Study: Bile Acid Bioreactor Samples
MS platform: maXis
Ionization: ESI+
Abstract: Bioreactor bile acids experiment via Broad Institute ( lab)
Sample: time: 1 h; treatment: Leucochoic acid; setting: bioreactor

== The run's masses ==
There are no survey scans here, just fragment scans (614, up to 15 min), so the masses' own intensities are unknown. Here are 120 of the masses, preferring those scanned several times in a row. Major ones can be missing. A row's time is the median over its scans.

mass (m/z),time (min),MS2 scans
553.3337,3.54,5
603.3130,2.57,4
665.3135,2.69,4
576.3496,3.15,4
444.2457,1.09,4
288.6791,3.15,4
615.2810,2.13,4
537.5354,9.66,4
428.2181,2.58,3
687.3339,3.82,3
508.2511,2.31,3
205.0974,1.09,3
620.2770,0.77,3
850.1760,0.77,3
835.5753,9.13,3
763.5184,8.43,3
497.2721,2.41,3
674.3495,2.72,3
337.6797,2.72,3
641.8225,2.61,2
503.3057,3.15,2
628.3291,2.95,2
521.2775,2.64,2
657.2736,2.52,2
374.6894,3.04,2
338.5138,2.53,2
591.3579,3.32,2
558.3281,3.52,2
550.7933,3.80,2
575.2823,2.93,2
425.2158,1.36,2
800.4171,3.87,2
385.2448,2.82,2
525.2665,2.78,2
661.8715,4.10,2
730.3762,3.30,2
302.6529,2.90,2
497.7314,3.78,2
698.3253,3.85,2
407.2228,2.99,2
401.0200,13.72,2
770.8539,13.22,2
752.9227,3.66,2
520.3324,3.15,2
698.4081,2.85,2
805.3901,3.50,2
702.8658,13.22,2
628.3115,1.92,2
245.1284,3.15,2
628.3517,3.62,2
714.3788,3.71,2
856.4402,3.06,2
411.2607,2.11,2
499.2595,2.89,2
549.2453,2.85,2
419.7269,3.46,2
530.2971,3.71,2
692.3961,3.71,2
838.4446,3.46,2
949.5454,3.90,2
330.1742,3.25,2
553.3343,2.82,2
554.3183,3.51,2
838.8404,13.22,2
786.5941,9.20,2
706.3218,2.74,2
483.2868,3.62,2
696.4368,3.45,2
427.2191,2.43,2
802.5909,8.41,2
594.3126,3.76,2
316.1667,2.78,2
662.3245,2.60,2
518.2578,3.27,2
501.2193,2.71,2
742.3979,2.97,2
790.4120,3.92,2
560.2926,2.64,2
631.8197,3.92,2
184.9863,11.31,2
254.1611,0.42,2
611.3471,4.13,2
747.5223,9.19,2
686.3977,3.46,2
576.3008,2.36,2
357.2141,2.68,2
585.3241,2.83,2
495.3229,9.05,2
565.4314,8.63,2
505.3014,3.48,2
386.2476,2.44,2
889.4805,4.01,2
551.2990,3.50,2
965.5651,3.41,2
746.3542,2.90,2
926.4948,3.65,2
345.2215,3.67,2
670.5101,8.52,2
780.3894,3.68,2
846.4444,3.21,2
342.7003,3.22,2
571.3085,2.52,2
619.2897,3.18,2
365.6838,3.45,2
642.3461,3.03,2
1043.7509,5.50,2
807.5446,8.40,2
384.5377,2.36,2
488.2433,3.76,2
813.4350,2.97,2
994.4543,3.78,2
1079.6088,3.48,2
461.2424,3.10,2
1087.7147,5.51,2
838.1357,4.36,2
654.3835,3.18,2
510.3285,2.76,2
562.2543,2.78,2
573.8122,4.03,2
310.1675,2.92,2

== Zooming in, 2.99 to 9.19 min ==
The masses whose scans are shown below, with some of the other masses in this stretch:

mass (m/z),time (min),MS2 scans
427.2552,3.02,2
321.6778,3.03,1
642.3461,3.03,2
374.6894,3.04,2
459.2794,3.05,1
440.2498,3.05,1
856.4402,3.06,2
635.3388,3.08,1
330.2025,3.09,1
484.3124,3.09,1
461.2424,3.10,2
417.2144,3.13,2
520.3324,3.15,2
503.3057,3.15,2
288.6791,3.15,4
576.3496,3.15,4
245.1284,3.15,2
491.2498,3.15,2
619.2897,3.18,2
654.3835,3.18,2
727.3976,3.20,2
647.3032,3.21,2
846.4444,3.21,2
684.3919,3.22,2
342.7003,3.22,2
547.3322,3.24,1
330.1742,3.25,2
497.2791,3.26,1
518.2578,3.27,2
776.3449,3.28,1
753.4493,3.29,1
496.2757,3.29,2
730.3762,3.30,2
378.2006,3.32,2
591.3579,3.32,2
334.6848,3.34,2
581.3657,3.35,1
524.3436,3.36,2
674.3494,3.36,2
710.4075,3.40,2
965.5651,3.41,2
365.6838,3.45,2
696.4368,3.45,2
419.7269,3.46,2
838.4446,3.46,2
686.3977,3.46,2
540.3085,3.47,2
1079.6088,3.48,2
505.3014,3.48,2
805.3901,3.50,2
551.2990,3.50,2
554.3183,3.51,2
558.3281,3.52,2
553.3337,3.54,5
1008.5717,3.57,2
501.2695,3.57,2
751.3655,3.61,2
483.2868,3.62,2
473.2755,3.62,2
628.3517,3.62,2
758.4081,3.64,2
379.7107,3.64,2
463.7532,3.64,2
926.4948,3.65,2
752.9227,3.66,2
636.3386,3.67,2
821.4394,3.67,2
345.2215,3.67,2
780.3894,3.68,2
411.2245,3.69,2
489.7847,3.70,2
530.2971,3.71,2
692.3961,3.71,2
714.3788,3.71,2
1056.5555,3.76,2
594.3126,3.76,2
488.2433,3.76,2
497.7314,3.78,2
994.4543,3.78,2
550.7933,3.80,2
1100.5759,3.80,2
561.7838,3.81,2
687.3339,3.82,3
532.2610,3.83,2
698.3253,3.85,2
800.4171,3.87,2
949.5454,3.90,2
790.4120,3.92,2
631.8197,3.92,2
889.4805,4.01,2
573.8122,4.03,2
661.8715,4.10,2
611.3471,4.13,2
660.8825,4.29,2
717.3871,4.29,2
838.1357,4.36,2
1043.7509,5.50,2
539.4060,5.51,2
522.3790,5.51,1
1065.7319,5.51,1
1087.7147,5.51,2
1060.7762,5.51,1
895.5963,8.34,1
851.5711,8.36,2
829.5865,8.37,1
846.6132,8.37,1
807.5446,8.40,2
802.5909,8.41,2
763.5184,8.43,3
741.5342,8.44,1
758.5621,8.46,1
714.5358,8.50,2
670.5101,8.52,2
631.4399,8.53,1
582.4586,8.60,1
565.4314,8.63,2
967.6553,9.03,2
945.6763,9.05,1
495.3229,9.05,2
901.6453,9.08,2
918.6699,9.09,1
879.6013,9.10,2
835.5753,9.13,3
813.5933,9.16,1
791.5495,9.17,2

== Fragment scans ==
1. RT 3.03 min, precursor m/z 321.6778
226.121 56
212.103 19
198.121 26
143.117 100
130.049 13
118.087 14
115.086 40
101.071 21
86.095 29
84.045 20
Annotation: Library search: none. No confident formula. Low-mass fragments fit 118.087 C5H12NO2+, 115.086 C5H11N2O+, 101.071 C4H9N2O+, 86.095 C5H12N+, 84.045 C4H6NO+. Possible markers: 86.095 (leucine or isoleucine immonium), 84.045 (glutamate or glutamine fragment).

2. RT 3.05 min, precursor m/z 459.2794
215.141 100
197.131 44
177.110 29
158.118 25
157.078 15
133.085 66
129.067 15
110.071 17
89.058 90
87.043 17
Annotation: Likely decaethylene glycol, OCCOCCOCCOCCOCCOCCOCCOCCOCCOCCO (C20H42O11, [M+H]+).
Possible structures for C20H42O11 [M+H]+ (probability): decaethylene glycol, OCCOCCOCCOCCOCCOCCOCCOCCOCCOCCO, p=0.82 | something else, p=0.18
Peak assignments: 215.141 C15H19O+ | 197.131 C15H17+ | 177.110 C8H17O4+ from *CCOCCOCCOCCO | 133.085 C6H13O3+ from *CCOCCOCCO | 89.058 C4H9O2+ from *CCOCCO | 87.043 C4H7O2+

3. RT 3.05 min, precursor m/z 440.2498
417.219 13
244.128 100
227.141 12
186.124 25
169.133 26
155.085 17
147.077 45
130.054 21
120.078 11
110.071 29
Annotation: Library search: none. No confident formula.

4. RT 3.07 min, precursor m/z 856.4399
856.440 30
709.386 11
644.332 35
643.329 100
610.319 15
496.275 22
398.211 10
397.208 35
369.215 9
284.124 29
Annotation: Ion C37H62N9O14+, likely [M+H]+ of C37H61N9O14; structure open.
Possible structures for C37H61N9O14 [M+H]+ (probability): CCC(C)C(NC(=O)C(CCC(=O)O)NC(=O)CNC(=O)C1CCCN1C(=O)C(NC(=O)C(N)CC(N)=O)C(C)C)C(=O)NC(C(=O)NC(CCC(=O)O)C(=O)O)C(C)C (in silico), p=0.07 | CC(C)CC(NC(=O)C(CCC(=O)O)NC(=O)CNC(=O)C1CCCN1C(=O)C(NC(=O)C(N)CC(N)=O)C(C)C)C(=O)NC(C(=O)NC(CCC(=O)O)C(=O)O)C(C)C (in silico), p=0.04 | something else, p=0.89

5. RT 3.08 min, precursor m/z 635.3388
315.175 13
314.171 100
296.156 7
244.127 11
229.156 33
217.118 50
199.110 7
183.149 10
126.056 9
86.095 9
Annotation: Ion C30H47N6O9+, likely [M+H]+ of C30H46N6O9; structure open. A better scan would help confirm this.
Peak assignments: 296.156 C9H22N5O6+ | 229.156 C11H21N2O3+ | 183.149 C10H19N2O+ | 126.056 C6H8NO2+ | 86.095 C5H12N+

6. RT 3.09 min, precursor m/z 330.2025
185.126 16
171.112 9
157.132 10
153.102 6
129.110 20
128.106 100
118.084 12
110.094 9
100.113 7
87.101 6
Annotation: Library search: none. Candidate ion formulas, none certain: C15H28N3O5+ 0.12. Low-mass fragments fit 118.084 C5H12NO2+, 100.113 C6H14N+.

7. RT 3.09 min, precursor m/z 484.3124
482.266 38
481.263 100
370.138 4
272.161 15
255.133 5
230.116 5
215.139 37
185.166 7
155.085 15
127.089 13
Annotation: Ion C23H42N5O6+, likely [M+H]+ of C23H41N5O6; structure open. Much of the strong signal is not assigned to this ion.

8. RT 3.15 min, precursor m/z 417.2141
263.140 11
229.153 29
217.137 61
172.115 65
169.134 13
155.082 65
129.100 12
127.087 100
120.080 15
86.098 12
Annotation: Ion C21H29N4O5+, likely [M+H]+ of C21H28N4O5; structure open. A better scan would help confirm this.
Possible structures for C21H28N4O5 [M+H]+ (probability): NCC(=O)N1CCCC1C(=O)NC(Cc1ccccc1)C(=O)N1CCCC1C(=O)O (in silico), p=0.15 | something else, p=0.85
Peak assignments: 229.153 C11H21N2O3+ | 169.134 C9H17N2O+ | 155.082 C7H11N2O2+ | 127.087 C6H11N2O+ | 120.080 C8H10N+ | 86.098 C5H12N+

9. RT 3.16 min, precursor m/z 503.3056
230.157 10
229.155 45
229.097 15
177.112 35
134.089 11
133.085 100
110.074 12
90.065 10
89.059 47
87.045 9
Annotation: Likely undecaethylene glycol, OCCOCCOCCOCCOCCOCCOCCOCCOCCOCCOCCO (C22H46O12, [M+H]+). Likely class: Organooxygen compounds.
Possible structures for C22H46O12 [M+H]+ (probability): undecaethylene glycol, OCCOCCOCCOCCOCCOCCOCCOCCOCCOCCOCCO, p=0.83 | something else, p=0.17
Peak assignments: 177.112 C8H17O4+ from *CCOCCOCCOCCO | 133.085 C6H13O3+ from *CCOCCOCCO | 89.059 C4H9O2+ from *CCOCCO | 87.045 C4H7O2+

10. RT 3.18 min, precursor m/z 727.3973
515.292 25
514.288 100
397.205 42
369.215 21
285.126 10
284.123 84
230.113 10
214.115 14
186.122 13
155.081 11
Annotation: Ion formula probably C32H55N8O11+.
Peak assignments: 155.081 C7H11N2O2+

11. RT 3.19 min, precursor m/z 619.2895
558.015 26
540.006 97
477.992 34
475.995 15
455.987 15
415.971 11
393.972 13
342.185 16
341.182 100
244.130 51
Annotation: Ion C29H43N6O7S+, likely [M+H]+ of C29H42N6O7S; structure open. Much of the strong signal is not assigned to this ion.

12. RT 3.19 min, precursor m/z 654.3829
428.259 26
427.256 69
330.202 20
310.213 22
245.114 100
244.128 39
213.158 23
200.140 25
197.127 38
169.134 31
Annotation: Ion formula probably C31H53N6O9+. The selected precursor is its M+1 isotope peak.

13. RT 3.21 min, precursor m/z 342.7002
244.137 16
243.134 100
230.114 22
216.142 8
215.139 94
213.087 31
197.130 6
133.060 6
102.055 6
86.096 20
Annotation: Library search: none. No confident formula. Low-mass fragments fit 102.055 C4H8NO2+, 86.096 C5H12N+. Possible markers: 86.096 (leucine or isoleucine immonium).

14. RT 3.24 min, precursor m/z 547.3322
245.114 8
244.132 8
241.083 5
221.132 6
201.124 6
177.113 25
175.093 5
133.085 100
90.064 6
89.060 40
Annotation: Likely dodecaethylene glycol, OCCOCCOCCOCCOCCOCCOCCOCCOCCOCCOCCOCCO (C24H50O13, [M+H]+).
Possible structures for C24H50O13 [M+H]+ (probability): dodecaethylene glycol, OCCOCCOCCOCCOCCOCCOCCOCCOCCOCCOCCOCCO, p=0.83 | OCCOCCOCCOCCOCCOCCCCOCCOCCOCCOCCOCCOO, p=0.04 | something else, p=0.13
Peak assignments: 245.114 C15H17O3+ | 221.132 C17H17+ | 177.113 C8H17O4+ from *CCOCCOCCOCCO | 133.085 C6H13O3+ from *CCOCCOCCO | 89.060 C4H9O2+ from *CCOCCO

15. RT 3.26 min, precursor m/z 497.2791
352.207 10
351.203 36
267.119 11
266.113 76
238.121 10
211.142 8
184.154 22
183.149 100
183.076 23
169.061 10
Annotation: Ion C23H38N5O7+, likely [M+H]+ of C23H37N5O7; structure open. The selected precursor is its M+1 isotope peak.

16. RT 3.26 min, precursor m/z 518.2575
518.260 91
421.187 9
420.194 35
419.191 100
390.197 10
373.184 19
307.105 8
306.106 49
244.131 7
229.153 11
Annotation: Ion C23H37N5NaO7+, likely [M+Na]+ of C23H37N5O7; structure open. A better scan would help confirm this.
Peak assignments: 518.260 C23H37N5NaO7+ (precursor) | 307.105 C13H15N4O5+

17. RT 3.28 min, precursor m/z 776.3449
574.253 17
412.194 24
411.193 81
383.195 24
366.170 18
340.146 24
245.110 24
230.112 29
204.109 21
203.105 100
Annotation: Ion C35H50N7O13+, likely [M+H]+ of C35H49N7O13; structure open. A better scan would help confirm this.

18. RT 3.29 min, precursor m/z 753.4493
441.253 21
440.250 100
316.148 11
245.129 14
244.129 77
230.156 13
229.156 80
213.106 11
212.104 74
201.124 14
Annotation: Ion C35H61N8O10+, likely [M+H]+ of C35H60N8O10; structure open.
Peak assignments: 201.124 C9H17N2O3+

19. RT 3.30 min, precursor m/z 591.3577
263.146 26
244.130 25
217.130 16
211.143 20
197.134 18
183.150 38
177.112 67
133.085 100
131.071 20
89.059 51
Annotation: Likely HO-PEG13-OH, OCCOCCOCCOCCOCCOCCOCCOCCOCCOCCOCCOCCOCCO (C26H54O14, [M+H]+).
Possible structures for C26H54O14 [M+H]+ (probability): HO-PEG13-OH, OCCOCCOCCOCCOCCOCCOCCOCCOCCOCCOCCOCCOCCO, p=0.79 | something else, p=0.21
Peak assignments: 263.146 C12H23O6+ | 197.134 C15H17+ | 177.112 C8H17O4+ from *CCOCCOCCOCCO | 133.085 C6H13O3+ from *CCOCCOCCO | 131.071 C6H11O3+ | 89.059 C4H9O2+ from *CCOCCO

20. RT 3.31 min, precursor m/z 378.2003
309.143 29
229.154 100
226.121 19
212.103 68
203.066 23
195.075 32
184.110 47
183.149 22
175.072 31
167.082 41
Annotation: Reads as magnesium adduct ion (MgC18H30N2O5+).

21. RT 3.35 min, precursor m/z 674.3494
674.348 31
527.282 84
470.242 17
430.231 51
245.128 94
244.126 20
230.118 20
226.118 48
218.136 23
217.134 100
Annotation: [M+H]+ of C32H47N7O9; probably CC(C)C(NC(=O)C(CO)NC(=O)C(CCC(N)=O)NC(=O)C1CCCN1C(=O)C1CCCN1C(=O)C(N)Cc1ccccc1)C(=O)O or a near isomer. Likely class: Polypeptides.
Peak assignments: 674.348 C32H48N7O9+ (precursor) | 245.128 C14H17N2O2+ | 244.126 C5H18N5O6+ | 226.118 C10H16N3O3+ | 217.134 C13H17N2O+

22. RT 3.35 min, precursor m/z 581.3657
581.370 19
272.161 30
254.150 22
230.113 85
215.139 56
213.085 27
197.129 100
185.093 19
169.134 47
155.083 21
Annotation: Tentatively CC(C)CC(NC(=O)C(NC(=O)C1CCCN1)C(C)C)C(=O)NCC(=O)N1CCCC1C(=O)NC(C(=O)O)C(C)C or a related isomer (C28H48N6O7, [M+H]+).
Possible structures for C28H48N6O7 [M+H]+ (probability): CC(C)CC(NC(=O)C(NC(=O)C1CCCN1)C(C)C)C(=O)NCC(=O)N1CCCC1C(=O)NC(C(=O)O)C(C)C, p=0.41 | something else, p=0.59
Peak assignments: 581.370 C28H49N6O7+ (precursor) | 254.150 C12H20N3O3+ | 230.113 C9H16N3O4+ | 215.139 C10H19N2O3+ | 197.129 C10H17N2O2+ | 185.093 C8H13N2O3+ | 169.134 C9H17N2O+ | 155.083 C7H11N2O2+

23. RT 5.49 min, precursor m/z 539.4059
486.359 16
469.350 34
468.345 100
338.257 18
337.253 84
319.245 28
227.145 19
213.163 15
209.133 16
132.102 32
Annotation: [M+NH4]+ of C30H51NO6; probably Leucocholic acid, CC(C)CC(NC(=O)CCC(C)C1CCC2C3C(O)CC4CC(O)CCC4(C)C3CC(O)C12C)C(=O)O or a near isomer.
Peak assignments: 486.359 C30H48NO4+ | 468.345 C30H46NO3+ | 319.245 C17H35O5+ | 227.145 C16H19O+ | 213.163 C16H21+ | 209.133 C16H17+ | 132.102 C6H14NO2+

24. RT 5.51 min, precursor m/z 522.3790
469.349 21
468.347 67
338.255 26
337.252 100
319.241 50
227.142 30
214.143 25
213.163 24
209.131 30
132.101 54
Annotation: Elutes with scan 23, and the two masses fit one molecule, C30H51NO6, as [M+NH4]+ there and [M+H]+ here. That would make the ion C30H52NO6+.
Peak assignments: 468.347 C30H46NO3+ | 227.142 C16H19O+ | 214.143 C11H20NO3+ | 213.163 C16H21+ | 209.131 C16H17+ | 132.101 C6H14NO2+

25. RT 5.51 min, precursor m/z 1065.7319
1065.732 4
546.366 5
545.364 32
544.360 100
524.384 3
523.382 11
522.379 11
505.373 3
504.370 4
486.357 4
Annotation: Comes out with scan 23, and together they fit one molecule, C30H51NO6, as [M+NH4]+ there and [2M+Na]+ here. The ion is then C60H102N2NaO12+.

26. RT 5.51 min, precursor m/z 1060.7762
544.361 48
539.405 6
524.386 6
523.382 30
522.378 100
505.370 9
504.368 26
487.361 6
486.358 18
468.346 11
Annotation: Ion formula C60H106N3O12+; adduct and structure open. This ion alone may not settle the call. Much of the strong signal is not assigned to this ion.

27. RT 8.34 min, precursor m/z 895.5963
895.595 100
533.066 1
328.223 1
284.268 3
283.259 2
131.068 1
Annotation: Ion formula probably C44H88NaO16+. A better scan would help confirm this.

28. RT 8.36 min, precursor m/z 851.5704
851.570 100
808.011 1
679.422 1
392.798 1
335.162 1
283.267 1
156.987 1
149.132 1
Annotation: Ion formula probably C42H84NaO15+. This ion alone may not settle the call.

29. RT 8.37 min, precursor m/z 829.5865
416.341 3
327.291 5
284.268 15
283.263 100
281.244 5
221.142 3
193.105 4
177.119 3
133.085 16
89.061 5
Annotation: Tentatively CCCCCCCCCCCCCCCC(=O)OCCOCCOCCOCCOCCOCCOCCOCCOCCOCCOCCOCCOCCO or a related isomer (C42H84O15, [M+H]+).
Peak assignments: 327.291 C20H39O3+ | 283.263 C18H35O2+ | 281.244 C18H33O2+ | 133.085 C6H13O3+ | 89.061 C4H9O2+

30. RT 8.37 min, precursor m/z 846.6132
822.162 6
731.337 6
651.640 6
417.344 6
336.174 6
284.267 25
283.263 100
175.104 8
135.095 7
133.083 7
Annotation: Appears at about the same time as scan 29, and together they fit one molecule, C42H84O15, as [M+H]+ there and [M+NH4]+ here. So this ion is probably C42H88NO15+.
Peak assignments: 336.174 C25H22N+ | 283.263 C18H35O2+

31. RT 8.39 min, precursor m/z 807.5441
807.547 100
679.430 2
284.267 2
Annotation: Tentatively CCCCCCCCCCCCCCCC(=O)OCCOCCOCCOCCOCCOCCOCCOCCOCCOCCOCCOCCO or a related isomer (C40H80O14, [M+Na]+). This ion alone may not settle the call.
Peak assignments: 807.547 C40H80NaO14+ (precursor) | 679.430 C32H64NaO13+

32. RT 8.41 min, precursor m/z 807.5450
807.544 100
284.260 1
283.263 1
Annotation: Tentatively CCCCCCCCCCCCCCCC(=O)OCCOCCOCCOCCOCCOCCOCCOCCOCCOCCOCCOCCO or a related isomer (C40H80O14, [M+Na]+). This ion alone may not settle the call.
Peak assignments: 807.544 C40H80NaO14+ (precursor) | 283.263 C18H35O2+

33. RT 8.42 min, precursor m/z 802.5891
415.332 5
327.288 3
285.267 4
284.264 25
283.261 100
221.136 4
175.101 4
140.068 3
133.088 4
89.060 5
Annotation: Appears at about the same time as scan 31, and together they fit one molecule, C40H80O14, as [M+Na]+ there and [M+NH4]+ here. [M+NH4]+ of C40H80O14; probably CCCCCCCCCCCCCCCC(=O)OCCOCCOCCOCCOCCOCCOCCOCCOCCOCCOCCOCCO or a near isomer.
Peak assignments: 415.332 C31H43+ | 283.261 C18H35O2+ | 221.136 C10H21O5+ | 89.060 C4H9O2+

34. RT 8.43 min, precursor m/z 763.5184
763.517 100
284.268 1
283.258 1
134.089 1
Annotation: Ion formula probably C38H76NaO13+. A better scan would help confirm this.

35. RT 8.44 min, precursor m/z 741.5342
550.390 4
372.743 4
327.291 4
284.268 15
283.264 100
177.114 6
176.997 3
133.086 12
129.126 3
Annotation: [M+H]+ of C38H76O13; probably CCCCCCCCCCCCCCCC(=O)OCCOCCOCCOCCOCCOCCOCCOCCOCCOCCOCCO or a near isomer.
Peak assignments: 283.264 C18H35O2+ | 133.086 C6H13O3+

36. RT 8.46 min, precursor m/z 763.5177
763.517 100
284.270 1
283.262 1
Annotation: Elutes with scan 35, and together they fit one molecule, C38H76O13, as [M+H]+ there and [M+Na]+ here. [M+Na]+ of C38H76O13; probably CCCCCCCCCCCCCCCC(=O)OCCOCCOCCOCCOCCOCCOCCOCCOCCOCCOCCO or a near isomer.
Peak assignments: 763.517 C38H76NaO13+ (precursor) | 283.262 C18H35O2+

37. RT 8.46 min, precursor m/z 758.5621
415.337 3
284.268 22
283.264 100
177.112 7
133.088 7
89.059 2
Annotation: Elutes with scan 35, and together they fit one molecule, C38H76O13, as [M+H]+ there and [M+NH4]+ here. [M+NH4]+ of C38H76O13; probably CCCCCCCCCCCCCCCC(=O)OCCOCCOCCOCCOCCOCCOCCOCCOCCOCCOCCO or a near isomer. Likely class: Fatty Acyls.
Peak assignments: 283.264 C18H35O2+ | 177.112 C8H17O4+

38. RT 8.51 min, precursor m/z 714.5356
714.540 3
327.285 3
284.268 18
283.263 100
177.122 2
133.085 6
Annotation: [M+NH4]+ of C36H72O12; probably CCCCCCCCCCCCCCCC(=O)OCCOCCOCCOCCOCCOCCOCCOCCOCCOCCO or a near isomer. Likely class: Fatty Acyls.
Peak assignments: 714.540 C36H76NO12+ (precursor) | 283.263 C18H35O2+ | 133.085 C6H13O3+

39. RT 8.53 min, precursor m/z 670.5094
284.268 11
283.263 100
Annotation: [M+NH4]+ of C34H68O11; probably CCCCCCCCCCCCCCCC(=O)OCCOCCOCCOCCOCCOCCOCCOCCOCCO or a near isomer.
Peak assignments: 283.263 C18H35O2+

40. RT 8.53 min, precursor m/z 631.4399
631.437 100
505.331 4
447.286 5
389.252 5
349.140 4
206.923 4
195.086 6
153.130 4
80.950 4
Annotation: Ion formula probably C32H64NaO10+. This ion alone may not settle the call.

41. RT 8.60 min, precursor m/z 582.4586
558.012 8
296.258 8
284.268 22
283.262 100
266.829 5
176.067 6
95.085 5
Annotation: Ion formula probably C30H64NO9+. This ion alone may not settle the call.
Peak assignments: 296.258 C18H34NO2+ | 283.262 C18H35O2+ | 95.085 C7H11+

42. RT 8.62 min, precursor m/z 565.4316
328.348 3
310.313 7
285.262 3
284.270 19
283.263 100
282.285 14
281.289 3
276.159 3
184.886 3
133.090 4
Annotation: Tentatively CCCCCCCCCCCCCCCC(=O)OCCOCCOCCOCCOCCOCCOCCO or a related isomer (C30H60O9, [M+H]+).
Peak assignments: 283.263 C18H35O2+

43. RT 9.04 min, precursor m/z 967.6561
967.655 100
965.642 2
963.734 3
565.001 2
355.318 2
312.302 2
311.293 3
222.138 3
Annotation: Ion C48H96NaO17+, likely [M+Na]+ of C48H96O17; structure open. This ion alone may not settle the call.
Peak assignments: 967.655 C48H96NaO17+ (precursor) | 355.318 C22H43O3+ | 311.293 C20H39O2+

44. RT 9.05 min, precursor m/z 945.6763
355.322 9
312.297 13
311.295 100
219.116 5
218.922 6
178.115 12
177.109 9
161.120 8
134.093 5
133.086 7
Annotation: Elutes with scan 43, and together they fit one molecule, C48H96O17, as [M+Na]+ there and [M+H]+ here. So this ion is probably C48H97O17+.
Peak assignments: 355.322 C22H43O3+ | 311.295 C20H39O2+ | 219.116 C17H15+ | 133.086 C6H13O3+

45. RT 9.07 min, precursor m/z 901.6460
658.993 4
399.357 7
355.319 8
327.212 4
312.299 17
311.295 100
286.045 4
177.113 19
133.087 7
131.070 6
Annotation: Ion formula probably C46H93O16+.
Possible structures for C46H92O16 [M+H]+ (probability): CCCCCCCCCCCCCCCCCC(=O)OCCOCCOCCOCCOCCOCCOCCOCCOCCOCCOCCOCCOCCOCCO, p=0.49 | something else, p=0.51
Peak assignments: 399.357 C28H47O+ | 355.319 C22H43O3+ | 311.295 C20H39O2+ | 177.113 C8H17O4+ | 133.087 C6H13O3+ | 131.070 C6H11O3+

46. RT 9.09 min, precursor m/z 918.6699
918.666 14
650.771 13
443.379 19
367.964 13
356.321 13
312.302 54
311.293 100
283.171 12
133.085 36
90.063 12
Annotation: Tentatively CCCCCCCCCCCCCCCCCC(=O)OCCOCCOCCOCCOCCOCCOCCOCCOCCOCCOCCOCCOCCOCCO or a related isomer (C46H92O16, [M+NH4]+). A better scan would help confirm this.
Peak assignments: 918.666 C46H96NO16+ (precursor) | 311.293 C20H39O2+ | 283.171 C19H23O2+ | 133.085 C6H13O3+

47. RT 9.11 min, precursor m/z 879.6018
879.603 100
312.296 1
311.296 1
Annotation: Ion formula probably C44H88NaO15+. This ion alone may not settle the call.
Peak assignments: 879.603 C44H88NaO15+ (precursor) | 311.296 C20H39O2+

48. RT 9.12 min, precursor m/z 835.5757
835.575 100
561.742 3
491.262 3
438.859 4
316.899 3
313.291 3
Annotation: Ion formula C42H84NaO14+; adduct and structure open. This ion alone may not settle the call.

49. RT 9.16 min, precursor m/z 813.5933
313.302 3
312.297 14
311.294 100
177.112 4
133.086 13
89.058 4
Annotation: Tentatively CCCCCCCCCCCCCCCCCC(=O)OCCOCCOCCOCCOCCOCCOCCOCCOCCOCCOCCOCCO or a related isomer (C42H84O14, [M+H]+).
Peak assignments: 311.294 C20H39O2+ | 133.086 C6H13O3+ | 89.058 C4H9O2+

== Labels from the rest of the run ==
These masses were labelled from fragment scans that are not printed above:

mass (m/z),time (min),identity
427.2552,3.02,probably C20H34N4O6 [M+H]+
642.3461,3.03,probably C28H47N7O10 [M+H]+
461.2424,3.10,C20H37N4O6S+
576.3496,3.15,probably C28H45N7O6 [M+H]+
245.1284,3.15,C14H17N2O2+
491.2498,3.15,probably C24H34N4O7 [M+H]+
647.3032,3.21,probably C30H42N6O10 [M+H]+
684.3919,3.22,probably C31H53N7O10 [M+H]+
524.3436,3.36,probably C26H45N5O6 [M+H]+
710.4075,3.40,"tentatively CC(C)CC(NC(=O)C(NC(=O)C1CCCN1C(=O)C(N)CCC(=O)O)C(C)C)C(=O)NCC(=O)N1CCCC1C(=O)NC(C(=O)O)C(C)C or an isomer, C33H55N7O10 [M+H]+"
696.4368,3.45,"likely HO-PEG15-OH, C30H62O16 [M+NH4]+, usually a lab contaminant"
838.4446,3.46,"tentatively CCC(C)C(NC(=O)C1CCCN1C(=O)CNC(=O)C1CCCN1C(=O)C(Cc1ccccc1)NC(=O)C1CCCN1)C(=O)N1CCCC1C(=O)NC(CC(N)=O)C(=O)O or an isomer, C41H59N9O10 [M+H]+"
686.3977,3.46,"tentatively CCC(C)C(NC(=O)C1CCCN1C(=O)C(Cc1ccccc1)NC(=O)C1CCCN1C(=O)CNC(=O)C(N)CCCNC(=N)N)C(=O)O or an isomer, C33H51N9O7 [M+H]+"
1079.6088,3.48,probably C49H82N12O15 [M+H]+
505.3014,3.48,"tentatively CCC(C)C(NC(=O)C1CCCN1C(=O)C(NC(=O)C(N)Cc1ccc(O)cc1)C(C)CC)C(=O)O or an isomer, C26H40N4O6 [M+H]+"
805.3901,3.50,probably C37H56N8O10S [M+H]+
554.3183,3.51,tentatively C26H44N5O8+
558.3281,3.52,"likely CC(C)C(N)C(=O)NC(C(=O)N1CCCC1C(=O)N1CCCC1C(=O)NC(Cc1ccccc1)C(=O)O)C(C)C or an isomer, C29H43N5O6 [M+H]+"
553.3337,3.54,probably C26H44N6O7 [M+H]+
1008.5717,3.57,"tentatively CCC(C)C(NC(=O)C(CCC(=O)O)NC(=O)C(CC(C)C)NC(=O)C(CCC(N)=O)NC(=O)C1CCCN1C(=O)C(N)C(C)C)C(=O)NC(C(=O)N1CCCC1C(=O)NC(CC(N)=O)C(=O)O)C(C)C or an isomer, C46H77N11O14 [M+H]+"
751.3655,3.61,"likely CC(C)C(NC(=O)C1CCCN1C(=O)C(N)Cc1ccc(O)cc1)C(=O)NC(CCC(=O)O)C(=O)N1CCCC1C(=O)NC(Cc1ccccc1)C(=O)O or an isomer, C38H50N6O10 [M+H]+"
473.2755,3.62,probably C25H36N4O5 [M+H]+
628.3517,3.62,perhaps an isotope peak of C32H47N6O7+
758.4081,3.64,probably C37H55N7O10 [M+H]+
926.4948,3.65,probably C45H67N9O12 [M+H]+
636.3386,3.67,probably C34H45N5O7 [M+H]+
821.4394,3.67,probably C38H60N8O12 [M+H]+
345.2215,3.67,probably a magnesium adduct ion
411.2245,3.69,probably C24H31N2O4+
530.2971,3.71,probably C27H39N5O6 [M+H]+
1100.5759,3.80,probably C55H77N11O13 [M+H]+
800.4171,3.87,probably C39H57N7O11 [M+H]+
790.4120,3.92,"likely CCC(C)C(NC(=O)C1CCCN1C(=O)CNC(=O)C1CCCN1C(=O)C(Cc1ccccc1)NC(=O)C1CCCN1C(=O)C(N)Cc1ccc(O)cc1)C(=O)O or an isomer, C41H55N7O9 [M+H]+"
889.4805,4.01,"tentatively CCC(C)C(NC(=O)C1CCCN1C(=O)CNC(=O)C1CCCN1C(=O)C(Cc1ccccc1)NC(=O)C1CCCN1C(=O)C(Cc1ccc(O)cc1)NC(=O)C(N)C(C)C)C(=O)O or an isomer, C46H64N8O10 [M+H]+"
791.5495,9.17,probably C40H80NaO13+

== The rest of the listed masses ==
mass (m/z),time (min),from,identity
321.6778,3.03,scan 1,not assigned
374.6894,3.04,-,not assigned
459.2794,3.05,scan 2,"likely decaethylene glycol, C20H42O11 [M+H]+, usually a lab contaminant"
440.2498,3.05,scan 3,not assigned
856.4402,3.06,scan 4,probably C37H61N9O14 [M+H]+
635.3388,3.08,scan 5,probably C30H46N6O9 [M+H]+
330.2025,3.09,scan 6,not assigned
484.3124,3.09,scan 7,probably C23H41N5O6 [M+H]+ (the spectrum may be mixed)
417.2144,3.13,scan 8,probably C21H28N4O5 [M+H]+
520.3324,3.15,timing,"probably [M+NH4]+ of the molecule that gives 503.3057 (likely undecaethylene glycol), usually a lab contaminant"
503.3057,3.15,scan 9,"likely undecaethylene glycol, C22H46O12 [M+H]+, usually a lab contaminant"
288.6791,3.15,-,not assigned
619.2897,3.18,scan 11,probably C29H42N6O7S [M+H]+ (the spectrum may be mixed)
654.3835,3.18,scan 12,perhaps an isotope peak of C31H53N6O9+
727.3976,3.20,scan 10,tentatively C32H55N8O11+
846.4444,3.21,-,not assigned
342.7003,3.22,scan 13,not assigned
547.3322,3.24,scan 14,"likely dodecaethylene glycol, C24H50O13 [M+H]+, usually a lab contaminant"
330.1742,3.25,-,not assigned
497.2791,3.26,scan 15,perhaps an isotope peak of C23H38N5O7+
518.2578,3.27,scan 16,probably C23H37N5O7 [M+Na]+
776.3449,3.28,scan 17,probably C35H49N7O13 [M+H]+
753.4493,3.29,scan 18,probably C35H60N8O10 [M+H]+
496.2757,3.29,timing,probably [M+H]+ of the molecule that gives 518.2578 (C23H37N5O7)
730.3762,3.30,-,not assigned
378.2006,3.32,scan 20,probably a magnesium adduct ion
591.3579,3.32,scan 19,"likely HO-PEG13-OH, C26H54O14 [M+H]+, usually a lab contaminant"
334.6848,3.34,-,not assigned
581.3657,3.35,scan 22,"tentatively CC(C)CC(NC(=O)C(NC(=O)C1CCCN1)C(C)C)C(=O)NCC(=O)N1CCCC1C(=O)NC(C(=O)O)C(C)C or an isomer, C28H48N6O7 [M+H]+"
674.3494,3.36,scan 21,"likely CC(C)C(NC(=O)C(CO)NC(=O)C(CCC(N)=O)NC(=O)C1CCCN1C(=O)C1CCCN1C(=O)C(N)Cc1ccccc1)C(=O)O or an isomer, C32H47N7O9 [M+H]+"
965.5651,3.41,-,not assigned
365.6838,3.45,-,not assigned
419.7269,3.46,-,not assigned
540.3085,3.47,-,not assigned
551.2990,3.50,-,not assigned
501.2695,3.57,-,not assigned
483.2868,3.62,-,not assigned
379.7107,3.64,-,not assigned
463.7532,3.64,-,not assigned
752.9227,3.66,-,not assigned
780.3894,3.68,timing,probably [M+Na]+ of the molecule that gives 758.4081 (C37H55N7O10)
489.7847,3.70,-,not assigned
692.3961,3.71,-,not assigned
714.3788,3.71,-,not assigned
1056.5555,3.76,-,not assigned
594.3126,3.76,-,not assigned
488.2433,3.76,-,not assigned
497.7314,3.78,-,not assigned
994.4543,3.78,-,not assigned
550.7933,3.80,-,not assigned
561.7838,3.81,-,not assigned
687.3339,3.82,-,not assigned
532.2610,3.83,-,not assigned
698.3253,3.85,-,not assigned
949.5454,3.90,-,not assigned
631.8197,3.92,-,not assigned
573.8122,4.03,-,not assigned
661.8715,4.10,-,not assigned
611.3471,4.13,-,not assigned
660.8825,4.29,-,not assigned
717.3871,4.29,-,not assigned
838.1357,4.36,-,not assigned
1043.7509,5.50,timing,probably [2M+H]+ of the molecule that gives 539.4060 (likely Leucocholic acid or an isomer)
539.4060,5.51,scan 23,"likely Leucocholic acid or an isomer, C30H51NO6 [M+NH4]+"
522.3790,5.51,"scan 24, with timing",probably [M+H]+ of the molecule that gives 539.4060 (likely Leucocholic acid or an isomer)
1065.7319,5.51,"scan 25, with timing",probably [2M+Na]+ of the molecule that gives 539.4060 (likely Leucocholic acid or an isomer)
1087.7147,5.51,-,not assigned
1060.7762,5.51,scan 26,probably C60H106N3O12+ (the spectrum may be mixed)
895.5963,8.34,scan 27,tentatively C44H88NaO16+
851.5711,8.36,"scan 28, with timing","probably [M+Na]+ of the molecule that gives 829.5865 (C42H84O15), usually a lab contaminant"
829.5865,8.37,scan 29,"tentatively CCCCCCCCCCCCCCCC(=O)OCCOCCOCCOCCOCCOCCOCCOCCOCCOCCOCCOCCOCCO or an isomer, C42H84O15 [M+H]+, usually a lab contaminant"
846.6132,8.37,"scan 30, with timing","probably [M+NH4]+ of the molecule that gives 829.5865 (C42H84O15), usually a lab contaminant"
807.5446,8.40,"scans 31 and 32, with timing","probably [M+Na]+ of the molecule that gives 802.5909 (C40H80O14), usually a lab contaminant"
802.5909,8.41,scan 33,"likely CCCCCCCCCCCCCCCC(=O)OCCOCCOCCOCCOCCOCCOCCOCCOCCOCCOCCOCCO or an isomer, C40H80O14 [M+NH4]+, usually a lab contaminant"
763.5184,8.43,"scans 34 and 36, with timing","probably [M+Na]+ of the molecule that gives 741.5342 (C38H76O13), usually a lab contaminant"
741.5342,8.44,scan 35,"likely CCCCCCCCCCCCCCCC(=O)OCCOCCOCCOCCOCCOCCOCCOCCOCCOCCOCCO or an isomer, C38H76O13 [M+H]+, usually a lab contaminant"
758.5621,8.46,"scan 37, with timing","probably [M+NH4]+ of the molecule that gives 741.5342 (C38H76O13), usually a lab contaminant"
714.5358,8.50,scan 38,"likely CCCCCCCCCCCCCCCC(=O)OCCOCCOCCOCCOCCOCCOCCOCCOCCOCCO or an isomer, C36H72O12 [M+NH4]+, usually a lab contaminant"
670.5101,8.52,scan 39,"likely CCCCCCCCCCCCCCCC(=O)OCCOCCOCCOCCOCCOCCOCCOCCOCCO or an isomer, C34H68O11 [M+NH4]+, usually a lab contaminant"
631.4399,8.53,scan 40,tentatively C32H64NaO10+
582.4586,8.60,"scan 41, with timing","probably [M+NH4]+ of the molecule that gives 565.4314 (tentatively CCCCCCCCCCCCCCCC(=O)OCCOCCOCCOCCOCCOCCOCCO or an isomer), usually a lab contaminant"
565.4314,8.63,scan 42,"tentatively CCCCCCCCCCCCCCCC(=O)OCCOCCOCCOCCOCCOCCOCCO or an isomer, C30H60O9 [M+H]+, usually a lab contaminant"
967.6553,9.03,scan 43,probably C48H96O17 [M+Na]+
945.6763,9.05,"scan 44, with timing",probably [M+H]+ of the molecule that gives 967.6553 (C48H96O17)
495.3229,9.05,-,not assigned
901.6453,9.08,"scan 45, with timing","probably [M+H]+ of the molecule that gives 918.6699 (C46H92O16), usually a lab contaminant"
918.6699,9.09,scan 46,"tentatively CCCCCCCCCCCCCCCCCC(=O)OCCOCCOCCOCCOCCOCCOCCOCCOCCOCCOCCOCCOCCOCCO or an isomer, C46H92O16 [M+NH4]+, usually a lab contaminant"
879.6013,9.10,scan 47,tentatively C44H88NaO15+
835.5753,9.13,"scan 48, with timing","probably [M+Na]+ of the molecule that gives 813.5933 (C42H84O14), usually a lab contaminant"
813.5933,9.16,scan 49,"tentatively CCCCCCCCCCCCCCCCCC(=O)OCCOCCOCCOCCOCCOCCOCCOCCOCCOCCOCCOCCO or an isomer, C42H84O14 [M+H]+, usually a lab contaminant"

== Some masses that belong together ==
- At 3.15 min, 2 masses probably come from one molecule, likely undecaethylene glycol (C22H46O12), usually a lab contaminant: 503.3057 [M+H]+ and 520.3324 [M+NH4]+.
- At 3.27 min, 2 masses probably come from one molecule, C23H37N5O7: 518.2578 [M+Na]+ and 496.2757 [M+H]+.
- At 3.64 min, 2 masses probably come from one molecule, C37H55N7O10: 758.4081 [M+H]+ and 780.3894 [M+Na]+.
- At 5.51 min, 4 masses probably come from one molecule, likely Leucocholic acid or an isomer (C30H51NO6): 539.4060 [M+NH4]+, 522.3790 [M+H]+, 1043.7509 [2M+H]+ and 1065.7319 [2M+Na]+.
- At 8.37 min, 3 masses probably come from one molecule, tentatively CCCCCCCCCCCCCCCC(=O)OCCOCCOCCOCCOCCOCCOCCOCCOCCOCCOCCOCCOCCO or an isomer (C42H84O15), usually a lab contaminant: 829.5865 [M+H]+, 851.5711 [M+Na]+ and 846.6132 [M+NH4]+.
- At 8.41 min, 2 masses probably come from one molecule, likely CCCCCCCCCCCCCCCC(=O)OCCOCCOCCOCCOCCOCCOCCOCCOCCOCCOCCOCCO or an isomer (C40H80O14), usually a lab contaminant: 802.5909 [M+NH4]+ and 807.5446 [M+Na]+.
- At 8.44 min, 3 masses probably come from one molecule, likely CCCCCCCCCCCCCCCC(=O)OCCOCCOCCOCCOCCOCCOCCOCCOCCOCCOCCO or an isomer (C38H76O13), usually a lab contaminant: 741.5342 [M+H]+, 763.5184 [M+Na]+ and 758.5621 [M+NH4]+.
- At 8.63 min, 2 masses probably come from one molecule, tentatively CCCCCCCCCCCCCCCC(=O)OCCOCCOCCOCCOCCOCCOCCO or an isomer (C30H60O9), usually a lab contaminant: 565.4314 [M+H]+ and 582.4586 [M+NH4]+.
- At 9.03 min, 2 masses probably come from one molecule, C48H96O17: 967.6553 [M+Na]+ and 945.6763 [M+H]+.
- At 9.09 min, 2 masses probably come from one molecule, tentatively CCCCCCCCCCCCCCCCCC(=O)OCCOCCOCCOCCOCCOCCOCCOCCOCCOCCOCCOCCOCCOCCO or an isomer (C46H92O16), usually a lab contaminant: 918.6699 [M+NH4]+ and 901.6453 [M+H]+.
- At 9.16 min, 2 masses probably come from one molecule, tentatively CCCCCCCCCCCCCCCCCC(=O)OCCOCCOCCOCCOCCOCCOCCOCCOCCOCCOCCOCCO or an isomer (C42H84O14), usually a lab contaminant: 813.5933 [M+H]+ and 835.5753 [M+Na]+.